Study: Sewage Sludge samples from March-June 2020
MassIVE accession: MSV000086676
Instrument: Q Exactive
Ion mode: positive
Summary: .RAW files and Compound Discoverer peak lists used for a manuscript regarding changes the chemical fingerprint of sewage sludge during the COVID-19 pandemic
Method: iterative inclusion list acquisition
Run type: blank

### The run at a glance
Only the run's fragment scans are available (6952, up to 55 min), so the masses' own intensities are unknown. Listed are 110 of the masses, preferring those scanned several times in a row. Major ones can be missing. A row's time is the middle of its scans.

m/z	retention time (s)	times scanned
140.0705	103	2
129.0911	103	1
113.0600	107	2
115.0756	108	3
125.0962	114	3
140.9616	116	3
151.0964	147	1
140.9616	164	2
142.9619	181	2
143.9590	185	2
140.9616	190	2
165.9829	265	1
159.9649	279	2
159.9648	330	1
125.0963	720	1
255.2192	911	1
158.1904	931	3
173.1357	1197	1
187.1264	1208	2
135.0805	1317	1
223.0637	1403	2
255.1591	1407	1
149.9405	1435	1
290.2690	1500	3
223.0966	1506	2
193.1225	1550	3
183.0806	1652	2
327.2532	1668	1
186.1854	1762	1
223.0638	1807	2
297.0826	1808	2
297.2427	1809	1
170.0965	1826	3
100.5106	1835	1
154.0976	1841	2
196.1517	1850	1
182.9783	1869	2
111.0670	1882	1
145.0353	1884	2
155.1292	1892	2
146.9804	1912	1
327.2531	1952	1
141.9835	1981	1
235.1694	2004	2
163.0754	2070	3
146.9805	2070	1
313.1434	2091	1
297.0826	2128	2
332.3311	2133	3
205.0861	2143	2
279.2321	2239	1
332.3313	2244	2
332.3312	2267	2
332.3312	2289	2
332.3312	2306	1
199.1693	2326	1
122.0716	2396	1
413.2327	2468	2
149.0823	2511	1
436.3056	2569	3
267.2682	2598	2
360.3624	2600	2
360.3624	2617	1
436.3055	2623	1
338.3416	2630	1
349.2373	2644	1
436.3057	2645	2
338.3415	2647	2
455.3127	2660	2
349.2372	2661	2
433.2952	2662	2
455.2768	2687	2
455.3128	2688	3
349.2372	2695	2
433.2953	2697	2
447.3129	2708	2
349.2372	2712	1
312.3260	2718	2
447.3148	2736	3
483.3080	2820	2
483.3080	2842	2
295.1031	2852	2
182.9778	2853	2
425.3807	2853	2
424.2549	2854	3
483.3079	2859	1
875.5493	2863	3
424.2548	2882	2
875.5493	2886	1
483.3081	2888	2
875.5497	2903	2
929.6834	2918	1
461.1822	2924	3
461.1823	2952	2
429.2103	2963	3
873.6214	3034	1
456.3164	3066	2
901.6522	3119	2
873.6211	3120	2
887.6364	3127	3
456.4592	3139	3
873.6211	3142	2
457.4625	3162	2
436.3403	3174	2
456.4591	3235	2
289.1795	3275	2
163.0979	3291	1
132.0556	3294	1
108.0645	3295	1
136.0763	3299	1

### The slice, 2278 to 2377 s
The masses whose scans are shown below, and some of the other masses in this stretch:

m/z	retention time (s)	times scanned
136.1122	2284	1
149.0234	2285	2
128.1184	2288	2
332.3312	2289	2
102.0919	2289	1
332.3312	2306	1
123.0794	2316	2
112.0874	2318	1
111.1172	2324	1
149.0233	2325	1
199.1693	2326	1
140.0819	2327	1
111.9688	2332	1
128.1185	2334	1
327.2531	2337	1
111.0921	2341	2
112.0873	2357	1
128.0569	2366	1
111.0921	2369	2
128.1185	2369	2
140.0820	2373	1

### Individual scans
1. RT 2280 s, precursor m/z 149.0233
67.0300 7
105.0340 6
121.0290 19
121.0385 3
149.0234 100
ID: Ion formula C8H5O3+; adduct and structure open. Estimated probability 1.00.
Peak formulas, by exact mass:
149.0234: C8H5O3+ precursor
121.0290: C7H5O2+ (loss of CO)
105.0340: C7H5O+ (loss of CO2)

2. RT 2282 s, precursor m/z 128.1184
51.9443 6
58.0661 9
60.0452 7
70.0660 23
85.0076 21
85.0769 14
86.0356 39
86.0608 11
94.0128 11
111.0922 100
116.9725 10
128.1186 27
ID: Ion formula C6H14N3+; adduct and structure open. Estimated probability 0.99.
Peak formulas, by exact mass:
128.1186: C6H14N3+ precursor
111.0922: C6H11N2+ (loss of NH3)
85.0769: C4H9N2+ (loss of C2H5N)
70.0660: C4H8N+ (loss of C2H6N2)
58.0661: C3H8N+ (loss of C3H6N2)
Candidates for C6H13N3 [M+H]+, with the chance of each:
3-(3-aminopropylamino)propanenitrile, N#CCCNCCCN (12%)
(2-methyl-1,4,5,6-tetrahydropyrimidin-6-yl)methanamine, CC1=NCCC(CN)N1 (4%)
not listed (84%)

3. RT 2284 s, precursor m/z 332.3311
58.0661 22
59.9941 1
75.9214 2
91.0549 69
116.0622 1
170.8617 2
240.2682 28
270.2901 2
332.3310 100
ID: Benzyl-dimethyl-tetradecylammonium, CCCCCCCCCCCCCC[N+](C)(C)Cc1ccccc1 or a close isomer (C23H42N, [M]+). Estimated probability 0.96. Likely class: Benzene and substituted derivatives.
Peak formulas, by exact mass:
332.3310: C23H42N+ precursor
91.0549: C7H7+
58.0661: C3H8N+

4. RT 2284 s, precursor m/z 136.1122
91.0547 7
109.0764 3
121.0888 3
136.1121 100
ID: Ion formula C9H14N+; adduct and structure open. Estimated probability 1.00.
Peak formulas, by exact mass:
136.1121: C9H14N+ precursor
121.0888: C8H11N+•
91.0547: C7H7+ (loss of C2H7N)

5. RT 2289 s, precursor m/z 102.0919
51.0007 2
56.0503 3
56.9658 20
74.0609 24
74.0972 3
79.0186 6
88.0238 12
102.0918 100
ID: Ion formula probably C5H12NO+.

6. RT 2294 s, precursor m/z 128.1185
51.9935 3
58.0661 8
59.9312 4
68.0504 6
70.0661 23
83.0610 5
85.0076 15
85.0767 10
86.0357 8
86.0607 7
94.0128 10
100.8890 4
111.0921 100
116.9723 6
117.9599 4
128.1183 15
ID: Ion formula C6H14N3+; adduct and structure open. Estimated probability 0.99.
Peak formulas, by exact mass:
128.1183: C6H14N3+ precursor
111.0921: C6H11N2+ (loss of NH3)
85.0767: C4H9N2+ (loss of C2H5N)
83.0610: C4H7N2+ (loss of C2H7N)
70.0661: C4H8N+ (loss of C2H6N2)
68.0504: C4H6N+ (loss of C2H8N2)
58.0661: C3H8N+ (loss of C3H6N2)
Candidates for C6H13N3 [M+H]+, with the chance of each:
3-(3-aminopropylamino)propanenitrile, N#CCCNCCCN (12%)
(2-methyl-1,4,5,6-tetrahydropyrimidin-6-yl)methanamine, CC1=NCCC(CN)N1 (4%)
not listed (84%)

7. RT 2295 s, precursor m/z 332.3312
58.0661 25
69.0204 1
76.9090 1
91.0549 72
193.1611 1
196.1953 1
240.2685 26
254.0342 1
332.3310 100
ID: Benzyl-dimethyl-tetradecylammonium, CCCCCCCCCCCCCC[N+](C)(C)Cc1ccccc1 or a close isomer (C23H42N, [M]+). Estimated probability 0.96. Likely class: Benzene and substituted derivatives.
Peak formulas, by exact mass:
332.3310: C23H42N+ precursor
91.0549: C7H7+
58.0661: C3H8N+

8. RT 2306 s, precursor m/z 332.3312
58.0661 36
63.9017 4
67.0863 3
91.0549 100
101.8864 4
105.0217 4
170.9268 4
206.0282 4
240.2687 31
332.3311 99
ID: Benzyl-dimethyl-tetradecylammonium, CCCCCCCCCCCCCC[N+](C)(C)Cc1ccccc1 or a close isomer (C23H42N, [M]+). Estimated probability 0.95. Likely class: Benzene and substituted derivatives.
Peak formulas, by exact mass:
332.3311: C23H42N+ precursor
240.2687: C16H34N+ (loss of C7H8)
91.0549: C7H7+
58.0661: C3H8N+

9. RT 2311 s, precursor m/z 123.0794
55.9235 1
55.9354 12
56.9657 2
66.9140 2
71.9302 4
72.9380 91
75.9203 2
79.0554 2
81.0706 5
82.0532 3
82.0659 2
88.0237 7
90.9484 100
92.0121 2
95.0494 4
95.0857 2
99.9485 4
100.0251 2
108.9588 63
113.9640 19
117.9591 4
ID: Ion formula probably C8H11O+. Some main peaks are unassigned, so the spectrum may be mixed.

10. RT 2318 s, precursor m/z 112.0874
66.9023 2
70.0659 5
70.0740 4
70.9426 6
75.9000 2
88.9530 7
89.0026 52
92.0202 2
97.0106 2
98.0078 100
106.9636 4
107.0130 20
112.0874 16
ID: Ion C5H10N3+, likely [M+H]+ of C5H9N3; structure open. Some main peaks are unassigned, so the spectrum may be mixed.

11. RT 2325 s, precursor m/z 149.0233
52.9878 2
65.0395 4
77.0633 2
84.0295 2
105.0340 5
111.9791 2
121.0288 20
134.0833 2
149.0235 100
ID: Ion formula C8H5O3+; adduct and structure open. Estimated probability 0.99.
Peak formulas, by exact mass:
149.0235: C8H5O3+ precursor
121.0288: C7H5O2+ (loss of CO)
105.0340: C7H5O+ (loss of CO2)
65.0395: C5H5+ (loss of C3O3)

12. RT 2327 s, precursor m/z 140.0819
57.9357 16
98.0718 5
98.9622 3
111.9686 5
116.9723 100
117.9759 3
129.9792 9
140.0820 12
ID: Ion C6H10N3O+, likely [M+H]+ of C6H9N3O; structure open. Some main peaks are unassigned, so the spectrum may be mixed.

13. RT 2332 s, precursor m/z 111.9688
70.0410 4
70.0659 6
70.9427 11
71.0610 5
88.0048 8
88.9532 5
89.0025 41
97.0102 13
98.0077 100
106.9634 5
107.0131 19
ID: Unassigned.

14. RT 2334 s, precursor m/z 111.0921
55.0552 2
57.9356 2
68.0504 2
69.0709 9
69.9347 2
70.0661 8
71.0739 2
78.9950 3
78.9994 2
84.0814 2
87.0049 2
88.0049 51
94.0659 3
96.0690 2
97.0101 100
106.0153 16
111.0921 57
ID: Ion formula probably C6H11N2+. The call may need more than this one scan. Some main peaks are unassigned, so the spectrum may be mixed.

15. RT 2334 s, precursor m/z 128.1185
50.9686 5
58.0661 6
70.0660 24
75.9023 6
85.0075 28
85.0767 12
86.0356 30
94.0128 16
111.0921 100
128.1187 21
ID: Ion formula C6H14N3+; adduct and structure open. Estimated probability 0.99.
Peak formulas, by exact mass:
128.1187: C6H14N3+ precursor
111.0921: C6H11N2+ (loss of NH3)
85.0767: C4H9N2+ (loss of C2H5N)
70.0660: C4H8N+ (loss of C2H6N2)
58.0661: C3H8N+ (loss of C3H6N2)
Candidates for C6H13N3 [M+H]+, with the chance of each:
3-(3-aminopropylamino)propanenitrile, N#CCCNCCCN (12%)
(2-methyl-1,4,5,6-tetrahydropyrimidin-6-yl)methanamine, CC1=NCCC(CN)N1 (4%)
not listed (84%)

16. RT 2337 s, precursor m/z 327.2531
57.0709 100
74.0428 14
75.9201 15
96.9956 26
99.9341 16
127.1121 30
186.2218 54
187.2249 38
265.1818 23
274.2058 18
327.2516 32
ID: Ion formula C19H35O4+; adduct and structure open. A better scan would help confirm this.

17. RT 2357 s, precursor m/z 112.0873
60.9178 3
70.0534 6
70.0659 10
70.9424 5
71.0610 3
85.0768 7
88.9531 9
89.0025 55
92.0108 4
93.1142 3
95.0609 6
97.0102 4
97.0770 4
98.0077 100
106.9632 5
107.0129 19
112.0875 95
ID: Ion C5H10N3+, likely [M+H]+ of C5H9N3; structure open. Some main peaks are unassigned, so the spectrum may be mixed.

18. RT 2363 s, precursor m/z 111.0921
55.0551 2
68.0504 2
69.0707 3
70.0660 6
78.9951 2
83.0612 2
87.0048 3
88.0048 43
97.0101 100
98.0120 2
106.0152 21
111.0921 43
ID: Ion formula probably C6H11N2+. The call may need more than this one scan. Some main peaks are unassigned, so the spectrum may be mixed.

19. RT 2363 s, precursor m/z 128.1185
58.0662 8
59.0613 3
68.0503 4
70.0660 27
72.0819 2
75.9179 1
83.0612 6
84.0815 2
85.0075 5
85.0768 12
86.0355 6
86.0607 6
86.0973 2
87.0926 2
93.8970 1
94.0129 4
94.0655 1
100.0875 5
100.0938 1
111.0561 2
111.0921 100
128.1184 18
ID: Ion formula C6H14N3+; adduct and structure open. Estimated probability 0.99.
Peak formulas, by exact mass:
128.1184: C6H14N3+ precursor
111.0921: C6H11N2+ (loss of NH3)
100.0875: C4H10N3+ (loss of C2H4)
85.0768: C4H9N2+ (loss of C2H5N)
83.0612: C4H7N2+ (loss of C2H7N)
70.0660: C4H8N+ (loss of C2H6N2)
58.0662: C3H8N+ (loss of C3H6N2)
Candidates for C6H13N3 [M+H]+, with the chance of each:
3-(3-aminopropylamino)propanenitrile, N#CCCNCCCN (12%)
(2-methyl-1,4,5,6-tetrahydropyrimidin-6-yl)methanamine, CC1=NCCC(CN)N1 (4%)
not listed (84%)

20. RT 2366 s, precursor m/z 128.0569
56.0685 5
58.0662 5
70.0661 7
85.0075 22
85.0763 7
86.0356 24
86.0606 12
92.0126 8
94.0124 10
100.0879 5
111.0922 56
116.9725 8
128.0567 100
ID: Ion formula probably C3H6N5O+.

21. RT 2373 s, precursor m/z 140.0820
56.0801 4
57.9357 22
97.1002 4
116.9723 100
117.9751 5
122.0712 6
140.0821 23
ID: Ion formula probably C6H10N3O+. The call may need more than this one scan. Some main peaks are unassigned, so the spectrum may be mixed.

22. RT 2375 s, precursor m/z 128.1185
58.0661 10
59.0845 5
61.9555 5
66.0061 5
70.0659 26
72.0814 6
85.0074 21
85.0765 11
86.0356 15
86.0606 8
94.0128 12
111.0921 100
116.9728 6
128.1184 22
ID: Ion formula C6H14N3+; adduct and structure open. Estimated probability 0.99.
Peak formulas, by exact mass:
128.1184: C6H14N3+ precursor
111.0921: C6H11N2+ (loss of NH3)
85.0765: C4H9N2+ (loss of C2H5N)
72.0814: C4H10N+ (loss of C2H4N2)
70.0659: C4H8N+ (loss of C2H6N2)
58.0661: C3H8N+ (loss of C3H6N2)
Candidates for C6H13N3 [M+H]+, with the chance of each:
3-(3-aminopropylamino)propanenitrile, N#CCCNCCCN (12%)
(2-methyl-1,4,5,6-tetrahydropyrimidin-6-yl)methanamine, CC1=NCCC(CN)N1 (4%)
not listed (84%)

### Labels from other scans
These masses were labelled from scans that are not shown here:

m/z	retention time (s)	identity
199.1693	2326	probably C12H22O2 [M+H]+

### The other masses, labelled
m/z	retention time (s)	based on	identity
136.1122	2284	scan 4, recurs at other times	C9H14N+ (perhaps background, or a peak's tail)
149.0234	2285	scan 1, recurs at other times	C8H5O3+ (perhaps background, or a peak's tail)
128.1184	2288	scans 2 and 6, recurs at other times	C6H14N3+ (perhaps background, or a peak's tail)
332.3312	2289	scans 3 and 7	Benzyl-dimethyl-tetradecylammonium or an isomer, C23H42N [M]+, usually a lab contaminant
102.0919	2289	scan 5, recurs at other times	tentatively C5H12NO+ (perhaps background, or a peak's tail)
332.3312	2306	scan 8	Benzyl-dimethyl-tetradecylammonium or an isomer, C23H42N [M]+, usually a lab contaminant
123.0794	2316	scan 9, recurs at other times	tentatively C8H11O+ (the spectrum may be mixed) (perhaps background, or a peak's tail)
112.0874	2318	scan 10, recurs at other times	probably C5H9N3 [M+H]+ (the spectrum may be mixed) (perhaps background, or a peak's tail)
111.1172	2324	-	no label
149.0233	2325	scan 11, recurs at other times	C8H5O3+ (perhaps background, or a peak's tail)
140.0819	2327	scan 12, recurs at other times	probably C6H9N3O [M+H]+ (the spectrum may be mixed) (perhaps background, or a peak's tail)
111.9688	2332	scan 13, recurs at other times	no label (perhaps background, or a peak's tail)
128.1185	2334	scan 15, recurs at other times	C6H14N3+ (perhaps background, or a peak's tail)
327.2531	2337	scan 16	probably C19H35O4+
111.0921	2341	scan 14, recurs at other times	tentatively C6H11N2+ (the spectrum may be mixed) (perhaps background, or a peak's tail)
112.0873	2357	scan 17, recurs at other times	probably C5H9N3 [M+H]+ (the spectrum may be mixed) (perhaps background, or a peak's tail)
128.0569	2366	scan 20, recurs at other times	tentatively C3H6N5O+ (perhaps background, or a peak's tail)
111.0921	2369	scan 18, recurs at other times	tentatively C6H11N2+ (the spectrum may be mixed) (perhaps background, or a peak's tail)
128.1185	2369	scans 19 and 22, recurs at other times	C6H14N3+ (perhaps background, or a peak's tail)
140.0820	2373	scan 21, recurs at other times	tentatively C6H10N3O+ (the spectrum may be mixed) (perhaps background, or a peak's tail)